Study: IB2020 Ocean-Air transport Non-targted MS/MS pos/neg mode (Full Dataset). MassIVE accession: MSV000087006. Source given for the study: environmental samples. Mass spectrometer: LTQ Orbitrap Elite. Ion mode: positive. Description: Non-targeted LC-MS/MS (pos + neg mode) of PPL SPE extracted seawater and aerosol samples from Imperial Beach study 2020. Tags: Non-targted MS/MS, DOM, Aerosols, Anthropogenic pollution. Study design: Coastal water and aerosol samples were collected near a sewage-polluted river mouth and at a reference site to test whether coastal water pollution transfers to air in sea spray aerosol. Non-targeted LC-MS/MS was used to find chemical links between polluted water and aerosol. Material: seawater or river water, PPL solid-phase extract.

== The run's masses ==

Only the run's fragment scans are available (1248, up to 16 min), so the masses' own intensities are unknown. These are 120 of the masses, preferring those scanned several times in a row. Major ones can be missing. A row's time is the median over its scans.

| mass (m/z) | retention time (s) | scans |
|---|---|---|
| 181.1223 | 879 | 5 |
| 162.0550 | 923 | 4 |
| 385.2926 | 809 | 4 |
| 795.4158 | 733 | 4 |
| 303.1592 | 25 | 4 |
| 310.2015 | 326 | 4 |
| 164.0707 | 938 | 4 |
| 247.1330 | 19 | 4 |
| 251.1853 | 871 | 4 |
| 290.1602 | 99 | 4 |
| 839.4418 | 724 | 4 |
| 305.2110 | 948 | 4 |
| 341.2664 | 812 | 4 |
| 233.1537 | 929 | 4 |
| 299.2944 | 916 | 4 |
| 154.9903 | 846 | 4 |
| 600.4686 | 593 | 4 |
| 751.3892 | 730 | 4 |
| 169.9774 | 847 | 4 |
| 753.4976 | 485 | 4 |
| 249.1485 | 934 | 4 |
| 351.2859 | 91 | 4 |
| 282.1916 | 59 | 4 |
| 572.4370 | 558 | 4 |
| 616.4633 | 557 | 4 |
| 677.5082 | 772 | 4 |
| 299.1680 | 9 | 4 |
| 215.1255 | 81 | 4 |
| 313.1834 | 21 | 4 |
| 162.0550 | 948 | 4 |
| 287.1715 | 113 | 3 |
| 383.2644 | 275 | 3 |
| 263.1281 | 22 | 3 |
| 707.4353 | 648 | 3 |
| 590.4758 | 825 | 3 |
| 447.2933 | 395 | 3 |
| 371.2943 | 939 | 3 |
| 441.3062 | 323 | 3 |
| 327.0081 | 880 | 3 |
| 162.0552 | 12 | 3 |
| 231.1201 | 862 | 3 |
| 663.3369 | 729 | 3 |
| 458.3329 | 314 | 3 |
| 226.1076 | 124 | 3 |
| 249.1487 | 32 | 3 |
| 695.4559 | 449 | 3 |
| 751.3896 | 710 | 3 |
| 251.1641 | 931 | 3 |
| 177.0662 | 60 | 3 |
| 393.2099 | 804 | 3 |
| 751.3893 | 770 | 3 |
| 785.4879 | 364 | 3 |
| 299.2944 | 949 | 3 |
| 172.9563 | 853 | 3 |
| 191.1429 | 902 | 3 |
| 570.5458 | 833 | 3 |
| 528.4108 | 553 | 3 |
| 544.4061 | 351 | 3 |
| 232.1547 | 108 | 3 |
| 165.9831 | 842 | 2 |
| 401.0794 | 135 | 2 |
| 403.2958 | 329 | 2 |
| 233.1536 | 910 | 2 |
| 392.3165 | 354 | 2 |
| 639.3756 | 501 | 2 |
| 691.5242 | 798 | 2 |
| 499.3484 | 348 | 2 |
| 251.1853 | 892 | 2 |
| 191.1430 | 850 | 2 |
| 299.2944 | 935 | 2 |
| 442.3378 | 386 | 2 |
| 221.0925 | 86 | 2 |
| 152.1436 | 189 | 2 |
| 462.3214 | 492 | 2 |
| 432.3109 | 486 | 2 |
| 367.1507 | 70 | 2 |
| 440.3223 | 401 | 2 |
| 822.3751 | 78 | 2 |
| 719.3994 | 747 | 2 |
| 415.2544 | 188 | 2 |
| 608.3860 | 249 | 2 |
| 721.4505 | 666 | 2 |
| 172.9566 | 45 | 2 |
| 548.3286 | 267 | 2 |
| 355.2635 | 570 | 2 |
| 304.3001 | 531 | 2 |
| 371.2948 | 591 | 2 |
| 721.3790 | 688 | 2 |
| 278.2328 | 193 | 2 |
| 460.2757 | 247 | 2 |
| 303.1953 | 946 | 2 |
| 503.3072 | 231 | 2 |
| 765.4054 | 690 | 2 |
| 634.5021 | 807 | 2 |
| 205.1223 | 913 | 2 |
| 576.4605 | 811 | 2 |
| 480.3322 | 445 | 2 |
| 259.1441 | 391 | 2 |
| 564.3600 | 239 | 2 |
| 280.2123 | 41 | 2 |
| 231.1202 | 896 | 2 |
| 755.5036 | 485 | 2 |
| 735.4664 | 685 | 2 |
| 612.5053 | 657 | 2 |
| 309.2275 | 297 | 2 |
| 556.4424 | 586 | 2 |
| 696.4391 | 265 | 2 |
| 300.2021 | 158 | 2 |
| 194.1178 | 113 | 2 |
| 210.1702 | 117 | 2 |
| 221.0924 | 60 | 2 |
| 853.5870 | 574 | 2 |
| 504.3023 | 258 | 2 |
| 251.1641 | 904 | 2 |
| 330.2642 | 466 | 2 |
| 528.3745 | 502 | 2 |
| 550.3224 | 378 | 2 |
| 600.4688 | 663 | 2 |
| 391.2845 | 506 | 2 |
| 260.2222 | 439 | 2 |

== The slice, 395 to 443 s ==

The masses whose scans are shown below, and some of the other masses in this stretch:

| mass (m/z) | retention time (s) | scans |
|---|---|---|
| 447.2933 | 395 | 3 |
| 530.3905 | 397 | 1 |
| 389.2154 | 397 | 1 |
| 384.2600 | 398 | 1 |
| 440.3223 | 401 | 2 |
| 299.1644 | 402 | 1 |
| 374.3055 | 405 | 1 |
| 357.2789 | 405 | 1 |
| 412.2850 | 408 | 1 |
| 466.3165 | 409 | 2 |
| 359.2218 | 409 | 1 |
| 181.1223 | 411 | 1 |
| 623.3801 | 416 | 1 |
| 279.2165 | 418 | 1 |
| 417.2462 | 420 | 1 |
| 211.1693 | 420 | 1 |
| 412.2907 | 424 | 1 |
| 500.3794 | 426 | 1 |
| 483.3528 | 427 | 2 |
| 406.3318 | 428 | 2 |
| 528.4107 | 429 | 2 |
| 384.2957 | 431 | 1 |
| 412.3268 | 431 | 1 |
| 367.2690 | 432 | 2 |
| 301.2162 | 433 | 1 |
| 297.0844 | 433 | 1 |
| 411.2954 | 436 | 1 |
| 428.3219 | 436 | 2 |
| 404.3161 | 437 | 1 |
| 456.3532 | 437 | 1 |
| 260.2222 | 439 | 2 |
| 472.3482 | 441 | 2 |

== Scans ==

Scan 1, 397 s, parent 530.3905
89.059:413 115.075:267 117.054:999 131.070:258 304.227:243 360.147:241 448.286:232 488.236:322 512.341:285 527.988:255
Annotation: Composition C25H56NO10+; not identified further. A better scan would help confirm this.

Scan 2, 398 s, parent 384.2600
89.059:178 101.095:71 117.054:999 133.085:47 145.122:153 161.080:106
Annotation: [M+NH4]+ of C17H34O8, probably CCCCOCCOCCOCCOCCOCCOCC(=O)OC.
Chance of each structure for C17H34O8 [M+NH4]+:
  CCCCOCCOCCOCCOCCOCCOCC(=O)OC: 0.74
  something else: 0.26
Peak assignments:
  161.080: C7H13O4+ from *CCOCCOCC(=O)OC
  145.122: C8H17O2+ from *CCOCCOCCCC
  133.085: C6H13O3+
  117.054: C5H9O3+ from *CCOCC(=O)OC
  101.095: C6H13O+ from *CCOCCCC
  89.059: C4H9O2+

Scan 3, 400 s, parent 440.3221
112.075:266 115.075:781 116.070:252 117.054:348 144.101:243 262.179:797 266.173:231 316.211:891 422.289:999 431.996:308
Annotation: Composition C21H46NO8+; not identified further. A better scan would help confirm this.

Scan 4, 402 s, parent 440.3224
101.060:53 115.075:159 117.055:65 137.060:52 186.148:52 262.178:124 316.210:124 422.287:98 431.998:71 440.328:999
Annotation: By mass alone: 117.055 C5H9O3+, 115.075 C6H11O2+, 101.060 C5H9O2+. No formula scored well. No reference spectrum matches.

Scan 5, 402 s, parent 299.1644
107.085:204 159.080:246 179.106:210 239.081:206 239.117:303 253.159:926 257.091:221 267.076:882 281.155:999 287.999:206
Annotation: Losses from the precursor: CH2O2 to 253.159. By mass alone: 107.085 C8H11+. No formula scored well. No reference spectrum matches.

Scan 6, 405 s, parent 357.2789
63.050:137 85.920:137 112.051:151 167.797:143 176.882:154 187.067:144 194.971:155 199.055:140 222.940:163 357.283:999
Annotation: Ion formula probably C24H37O2+. Another ion of the same compound would help confirm this.

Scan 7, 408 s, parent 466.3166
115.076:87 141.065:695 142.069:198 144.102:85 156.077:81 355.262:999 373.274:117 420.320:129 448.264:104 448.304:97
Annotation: By mass alone: 141.065 C6H9N2O2+. No formula scored well. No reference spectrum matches.

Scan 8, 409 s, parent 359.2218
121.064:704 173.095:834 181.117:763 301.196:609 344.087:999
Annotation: Ion formula probably C22H31O4+.

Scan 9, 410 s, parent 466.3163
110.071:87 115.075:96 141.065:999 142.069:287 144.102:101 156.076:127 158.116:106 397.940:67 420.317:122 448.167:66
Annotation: Ion formula probably C26H44NO6+. A better scan would help confirm this.

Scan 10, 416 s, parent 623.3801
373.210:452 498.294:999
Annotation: Ion formula probably C35H51N4O6+.
Peak assignments:
  498.294: C28H40N3O5+
  373.210: C21H29N2O4+

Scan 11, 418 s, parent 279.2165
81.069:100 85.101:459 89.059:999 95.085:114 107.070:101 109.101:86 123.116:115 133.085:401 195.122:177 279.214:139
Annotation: Ion C14H31O5+, likely [M+H]+ of C14H30O5; structure open. Class: Organooxygen compounds.
Peak assignments:
  279.214: C14H31O5+ (precursor)
  195.122: C8H19O5+ (loss of C6H12)
  133.085: C6H13O3+
  123.116: C9H15+
  109.101: C8H13+
  107.070: C4H11O3+
  95.085: C7H11+
  89.059: C4H9O2+
  85.101: C6H13+
  81.069: C6H9+

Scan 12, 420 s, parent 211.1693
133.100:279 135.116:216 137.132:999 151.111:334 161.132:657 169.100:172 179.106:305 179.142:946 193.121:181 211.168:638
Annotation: A weak lead: FA 12:2 methyl ester, C13H22O2, [M+H]+.
Peak assignments:
  211.168: C13H23O2+ (precursor)
  179.142: C12H19O+ (loss of CH4O)
  161.132: C12H17+
  151.111: C10H15O+ (loss of C3H8O)
  137.132: C10H17+ (loss of C3H6O2)
  135.116: C10H15+ (loss of C3H8O2)
  133.100: C10H13+

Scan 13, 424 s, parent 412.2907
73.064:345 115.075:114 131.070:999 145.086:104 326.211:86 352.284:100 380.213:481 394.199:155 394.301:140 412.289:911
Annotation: Ion C19H42NO8+, likely [M+NH4]+ of C19H38O8; structure open. A better scan would help confirm this.
Peak assignments:
  412.289: C19H42NO8+ (precursor)
  145.086: C7H13O3+
  131.070: C6H11O3+
  115.075: C6H11O2+
  73.064: C4H9O+

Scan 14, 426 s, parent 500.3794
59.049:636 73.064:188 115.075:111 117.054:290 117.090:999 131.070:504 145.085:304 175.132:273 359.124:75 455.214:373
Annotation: [M+NH4]+ of C24H50O9, probably PPG (8), CC(O)COC(C)COC(C)COC(C)COC(C)COC(C)COC(C)COC(C)CO. Class: Organooxygen compounds.
Chance of each structure for C24H50O9 [M+NH4]+:
  PPG (8), CC(O)COC(C)COC(C)COC(C)COC(C)COC(C)COC(C)COC(C)CO: 0.74
  CC(O)COCC(C)OC(C)(C)OC(C)COCC(C)OC(C)(C)OC(C)COCC(C)O: 0.05
  something else: 0.21
Peak assignments:
  175.132: C9H19O3+
  145.085: C7H13O3+
  131.070: C6H11O3+
  117.090: C6H13O2+
  117.054: C5H9O3+
  115.075: C6H11O2+
  73.064: C4H9O+
  59.049: C3H7O+

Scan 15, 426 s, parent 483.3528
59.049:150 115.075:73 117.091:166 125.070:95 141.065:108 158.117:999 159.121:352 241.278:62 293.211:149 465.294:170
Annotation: Composition C24H51O9+; not identified further. A better scan would help confirm this.

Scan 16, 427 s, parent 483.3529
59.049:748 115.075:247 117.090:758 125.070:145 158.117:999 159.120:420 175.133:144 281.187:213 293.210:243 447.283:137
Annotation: Ion formula probably C24H51O9+.

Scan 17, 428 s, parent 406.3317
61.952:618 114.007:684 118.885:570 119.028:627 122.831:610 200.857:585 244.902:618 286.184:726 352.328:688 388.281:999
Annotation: Ion formula probably C25H44NO3+.

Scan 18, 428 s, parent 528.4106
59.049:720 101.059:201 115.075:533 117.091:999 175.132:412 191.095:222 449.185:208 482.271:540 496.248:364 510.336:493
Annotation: Ion C26H58NO9+, likely [M+NH4]+ of C26H54O9; structure open. Class: Organooxygen compounds. A better scan would help confirm this.
Chance of each structure for C26H54O9 [M+NH4]+:
  CCOC(C)COC(C)COC(C)COC(C)COC(C)COC(C)COC(C)COC(C)CO: 0.29
  CCOCC(C)OCC(C)OCC(C)OCC(C)OCC(C)OCC(C)OCC(C)OCC(C)O: 0.15
  something else: 0.56
Peak assignments:
  175.132: C9H19O3+
  117.091: C6H13O2+
  115.075: C6H11O2+
  101.059: C5H9O2+
  59.049: C3H7O+

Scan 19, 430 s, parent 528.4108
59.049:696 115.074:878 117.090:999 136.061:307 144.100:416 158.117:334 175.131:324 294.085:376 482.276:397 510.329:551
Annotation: Composition C26H58NO9+; not identified further. A better scan would help confirm this.

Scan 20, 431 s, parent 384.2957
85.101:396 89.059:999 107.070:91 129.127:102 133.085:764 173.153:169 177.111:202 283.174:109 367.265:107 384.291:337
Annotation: Ion C18H42NO7+, likely [M+NH4]+ of C18H38O7; structure open. Class: Organooxygen compounds.
Chance of each structure for C18H38O7 [M+NH4]+:
  CCCCCCOCCOCCOCCOCCOCCOCCO: 0.16
  CCC(C)CCOCCOCCOCCOCCOCCOCCO: 0.10
  CC(C)CCCOCCOCCOCCOCCOCCOCCO (in silico): 0.04
  something else: 0.70
Peak assignments:
  384.291: C18H42NO7+ (precursor)
  283.174: C12H27O7+
  177.111: C8H17O4+
  173.153: C10H21O2+
  133.085: C6H13O3+
  129.127: C8H17O+
  107.070: C4H11O3+
  89.059: C4H9O2+
  85.101: C6H13+

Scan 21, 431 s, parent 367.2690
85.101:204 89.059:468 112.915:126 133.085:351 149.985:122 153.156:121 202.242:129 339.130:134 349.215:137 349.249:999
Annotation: Elutes with scan 20, and together they fit one molecule, C18H38O7, as [M+NH4]+ there and [M+H]+ here. That would make the ion C18H39O7+.

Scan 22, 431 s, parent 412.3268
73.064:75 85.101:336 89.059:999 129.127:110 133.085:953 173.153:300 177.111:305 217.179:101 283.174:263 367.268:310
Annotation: Losses from the precursor: C2H7N to 367.268. By mass alone: 173.153 C10H21O2+, 133.085 C6H13O3+, 129.127 C8H17O+, 89.059 C4H9O2+, 85.101 C6H13+, 73.064 C4H9O+. Commonly read as 133.085 (polyethylene glycol unit), 89.059 (polyethylene glycol unit), though other structures fit. No formula scored well. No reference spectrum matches.

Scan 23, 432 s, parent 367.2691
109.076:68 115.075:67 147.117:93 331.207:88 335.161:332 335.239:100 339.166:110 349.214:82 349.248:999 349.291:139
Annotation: Comes out with scan 20, and the two masses fit one molecule, C18H38O7, as [M+NH4]+ there and [M+H]+ here. So this ion is probably C18H39O7+.

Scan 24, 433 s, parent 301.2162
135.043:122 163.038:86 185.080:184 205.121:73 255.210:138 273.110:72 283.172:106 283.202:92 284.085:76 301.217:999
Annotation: Composition C20H29O2+; not identified further.
Peak assignments:
  301.217: C20H29O2+ (precursor)
  255.210: C19H27+ (loss of CH2O2)
  205.121: C13H17O2+ (loss of C7H12)
  135.043: C8H7O2+

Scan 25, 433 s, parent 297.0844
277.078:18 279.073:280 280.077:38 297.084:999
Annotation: [M+H]+ of C14H11F3N2O2: Flunixin, Cc1c(Nc2ncccc2C(=O)O)cccc1C(F)(F)F. Class: Benzene and substituted derivatives.
Chance of each structure for C14H11F3N2O2 [M+H]+:
  Flunixin, Cc1c(Nc2ncccc2C(=O)O)cccc1C(F)(F)F: 0.96
  something else: 0.04
Peak assignments:
  297.084: C14H12F3N2O2+ (precursor)
  279.073: C14H10F3N2O+ (loss of H2O)
  277.078: C14H11F2N2O2+ (loss of HF)

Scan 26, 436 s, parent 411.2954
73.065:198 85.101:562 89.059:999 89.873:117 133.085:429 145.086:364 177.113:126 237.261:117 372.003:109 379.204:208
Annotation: Ion C20H43O8+, likely [M+H]+ of C20H42O8; structure open. Class: Organooxygen compounds.
Peak assignments:
  145.086: C7H13O3+
  133.085: C6H13O3+
  89.059: C4H9O2+
  85.101: C6H13+
  73.065: C4H9O+

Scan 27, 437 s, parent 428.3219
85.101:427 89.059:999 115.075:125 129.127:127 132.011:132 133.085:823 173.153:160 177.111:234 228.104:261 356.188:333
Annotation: Elutes with scan 26, and together they fit one molecule, C20H42O8, as [M+H]+ there and [M+NH4]+ here. That would make the ion C20H46NO8+.
Chance of each structure for C20H42O8 [M+NH4]+:
  CCCCCCOCCOCCOCCOCCOCCOCCOCCO: 0.47
  CCC(C)CCOCCOCCOCCOCCOCCOCCOCCO: 0.12
  something else: 0.41
Peak assignments:
  177.111: C8H17O4+
  173.153: C10H21O2+
  133.085: C6H13O3+
  129.127: C8H17O+
  115.075: C6H11O2+
  89.059: C4H9O2+
  85.101: C6H13+

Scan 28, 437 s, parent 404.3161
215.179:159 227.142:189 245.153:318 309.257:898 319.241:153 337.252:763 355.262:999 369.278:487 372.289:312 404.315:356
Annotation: [M+H]+ of C25H41NO3; a weak lead is COC(=O)CCC(C)C1CCC2C3CCC4CC(N)CCC4(C)C3CC(=O)C12C or something close to it. Class: Steroids and steroid derivatives.
Chance of each structure:
  COC(=O)CCC(C)C1CCC2C3CCC4CC(N)CCC4(C)C3CC(=O)C12C as [M+H]+: 0.33
  COC(=O)CCC(C)C1CCC2C3CCC4CCCCC4(C)C3=CC(=O)C12C as [M+NH4]+: 0.09
  something else: 0.58
Peak assignments:
  404.315: C25H42NO3+ (precursor)
  372.289: C24H38NO2+ (loss of CH4O)
  369.278: C25H37O2+ (loss of H2O + NH3)
  355.262: C24H35O2+
  337.252: C24H33O+
  319.241: C24H31+
  309.257: C23H33+
  245.153: C16H21O2+
  215.179: C16H23+

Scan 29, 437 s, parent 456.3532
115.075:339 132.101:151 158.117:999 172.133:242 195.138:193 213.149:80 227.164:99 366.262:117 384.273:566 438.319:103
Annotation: By mass alone: 172.133 C9H18NO2+, 158.117 C8H16NO2+, 132.101 C6H14NO2+, 115.075 C6H11O2+. No formula scored well. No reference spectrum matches.

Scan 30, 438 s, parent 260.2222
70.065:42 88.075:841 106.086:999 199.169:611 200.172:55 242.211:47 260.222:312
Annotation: [M+H]+ of C14H29NO3, probably N,N-bis(2-hydroxyethyl)decanamide, CCCCCCCCCC(=O)N(CCO)CCO. Class: Fatty Acyls.
Chance of each structure for C14H29NO3 [M+H]+:
  N,N-bis(2-hydroxyethyl)decanamide, CCCCCCCCCC(=O)N(CCO)CCO: 0.77
  something else: 0.23
Peak assignments:
  260.222: C14H30NO3+ (precursor)
  242.211: C14H28NO2+ (loss of H2O)
  199.169: C12H23O2+ (loss of C2H7NO)
  106.086: C4H12NO2+ from *N(CCO)CCO
  88.075: C4H10NO+
  70.065: C4H8N+

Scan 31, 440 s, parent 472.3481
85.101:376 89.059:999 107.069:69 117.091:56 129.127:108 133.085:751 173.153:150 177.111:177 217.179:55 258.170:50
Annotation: Tentatively CCCCCCOCCOCCOCCOCCOCCOCCOCCOCCO (C22H46O9, [M+NH4]+). Class: Organooxygen compounds.
Chance of each structure for C22H46O9 [M+NH4]+:
  CCCCCCOCCOCCOCCOCCOCCOCCOCCOCCO: 0.59
  CCC(C)CCOCCOCCOCCOCCOCCOCCOCCOCCO: 0.08
  something else: 0.33
Peak assignments:
  258.170: C13H24NO4+
  217.179: C12H25O3+
  177.111: C8H17O4+
  173.153: C10H21O2+
  133.085: C6H13O3+
  129.127: C8H17O+
  117.091: C6H13O2+
  107.069: C4H11O3+
  89.059: C4H9O2+
  85.101: C6H13+

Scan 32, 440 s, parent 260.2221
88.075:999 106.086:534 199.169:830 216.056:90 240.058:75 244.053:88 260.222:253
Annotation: Ion C14H30NO3+, likely [M+H]+ of C14H29NO3; structure open. Class: Fatty Acyls.
Peak assignments:
  260.222: C14H30NO3+ (precursor)
  199.169: C12H23O2+ (loss of C2H7NO)
  106.086: C4H12NO2+
  88.075: C4H10NO+

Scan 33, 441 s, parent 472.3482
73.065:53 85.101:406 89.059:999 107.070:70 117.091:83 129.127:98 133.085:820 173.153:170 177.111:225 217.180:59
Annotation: Tentatively CCCCCCOCCOCCOCCOCCOCCOCCOCCOCCO (C22H46O9, [M+NH4]+). Class: Organooxygen compounds.
Chance of each structure for C22H46O9 [M+NH4]+:
  CCCCCCOCCOCCOCCOCCOCCOCCOCCOCCO: 0.59
  CCC(C)CCOCCOCCOCCOCCOCCOCCOCCOCCO: 0.08
  something else: 0.33
Peak assignments:
  217.180: C12H25O3+
  177.111: C8H17O4+
  173.153: C10H21O2+
  133.085: C6H13O3+
  129.127: C8H17O+
  117.091: C6H13O2+
  107.070: C4H11O3+
  89.059: C4H9O2+
  85.101: C6H13+
  73.065: C4H9O+

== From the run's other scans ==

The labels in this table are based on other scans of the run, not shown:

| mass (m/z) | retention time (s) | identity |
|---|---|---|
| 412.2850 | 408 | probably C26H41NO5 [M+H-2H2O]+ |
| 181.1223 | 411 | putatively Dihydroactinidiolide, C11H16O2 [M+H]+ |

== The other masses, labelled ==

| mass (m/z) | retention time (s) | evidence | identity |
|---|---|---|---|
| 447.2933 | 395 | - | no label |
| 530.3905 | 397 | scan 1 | probably C25H56NO10+ |
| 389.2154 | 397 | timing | probably [M+Na]+ of the molecule that gives 384.2600 (likely CCCCOCCOCCOCCOCCOCCOCC(=O)OC), usually a lab contaminant |
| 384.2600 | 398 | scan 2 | likely CCCCOCCOCCOCCOCCOCCOCC(=O)OC, C17H34O8 [M+NH4]+, usually a lab contaminant |
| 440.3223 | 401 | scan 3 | probably C21H46NO8+ |
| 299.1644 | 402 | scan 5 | no label |
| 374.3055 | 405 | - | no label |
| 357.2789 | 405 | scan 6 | tentatively C24H37O2+ |
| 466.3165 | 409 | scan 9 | tentatively C26H44NO6+ |
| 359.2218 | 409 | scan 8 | tentatively C22H31O4+ |
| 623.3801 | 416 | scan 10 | tentatively C35H51N4O6+ |
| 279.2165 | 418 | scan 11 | probably C14H30O5 [M+H]+ |
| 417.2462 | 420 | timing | probably [M+Na]+ of the molecule that gives 412.2907 (C19H38O8) |
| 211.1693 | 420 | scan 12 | tentatively FA 12:2 methyl ester, C13H22O2 [M+H]+ |
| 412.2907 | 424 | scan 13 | probably C19H38O8 [M+NH4]+ |
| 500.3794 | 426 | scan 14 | likely PPG (8), C24H50O9 [M+NH4]+, usually a lab contaminant |
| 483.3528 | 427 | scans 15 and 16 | probably C24H51O9+ |
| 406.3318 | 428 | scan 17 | tentatively C25H44NO3+ |
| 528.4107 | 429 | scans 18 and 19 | probably C26H54O9 [M+NH4]+ |
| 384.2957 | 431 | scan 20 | probably C18H38O7 [M+NH4]+, in a PEG-type series, so probably a contaminant |
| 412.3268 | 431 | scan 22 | no label |
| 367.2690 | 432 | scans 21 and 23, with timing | probably [M+H]+ of the molecule that gives 384.2957 (C18H38O7), in a PEG-type series, so probably a contaminant |
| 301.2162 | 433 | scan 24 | C20H29O2+ |
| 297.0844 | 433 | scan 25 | Flunixin, C14H11F3N2O2 [M+H]+ |
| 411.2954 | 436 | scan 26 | probably C20H42O8 [M+H]+ |
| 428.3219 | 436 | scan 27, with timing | probably [M+NH4]+ of the molecule that gives 411.2954 (C20H42O8) |
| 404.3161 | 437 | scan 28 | tentatively COC(=O)CCC(C)C1CCC2C3CCC4CC(N)CCC4(C)C3CC(=O)C12C or an isomer, C25H41NO3 [M+H]+ |
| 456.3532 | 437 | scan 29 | no label |
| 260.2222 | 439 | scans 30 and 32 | likely N,N-bis(2-hydroxyethyl)decanamide, C14H29NO3 [M+H]+, usually a lab contaminant |
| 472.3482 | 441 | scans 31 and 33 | tentatively CCCCCCOCCOCCOCCOCCOCCOCCOCCOCCO, C22H46O9 [M+NH4]+, usually a lab contaminant |

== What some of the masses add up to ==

- At 398 s, 2 masses probably come from one molecule, likely CCCCOCCOCCOCCOCCOCCOCC(=O)OC (C17H34O8), usually a lab contaminant: 384.2600 [M+NH4]+ and 389.2154 [M+Na]+.
- At 424 s, 2 masses probably come from one molecule, C19H38O8: 412.2907 [M+NH4]+ and 417.2462 [M+Na]+.
- At 431 s, 2 masses probably come from one molecule, C18H38O7, in a PEG-type series, so probably a contaminant: 384.2957 [M+NH4]+ and 367.2690 [M+H]+.
- At 436 s, 2 masses probably come from one molecule, C20H42O8: 411.2954 [M+H]+ and 428.3219 [M+NH4]+.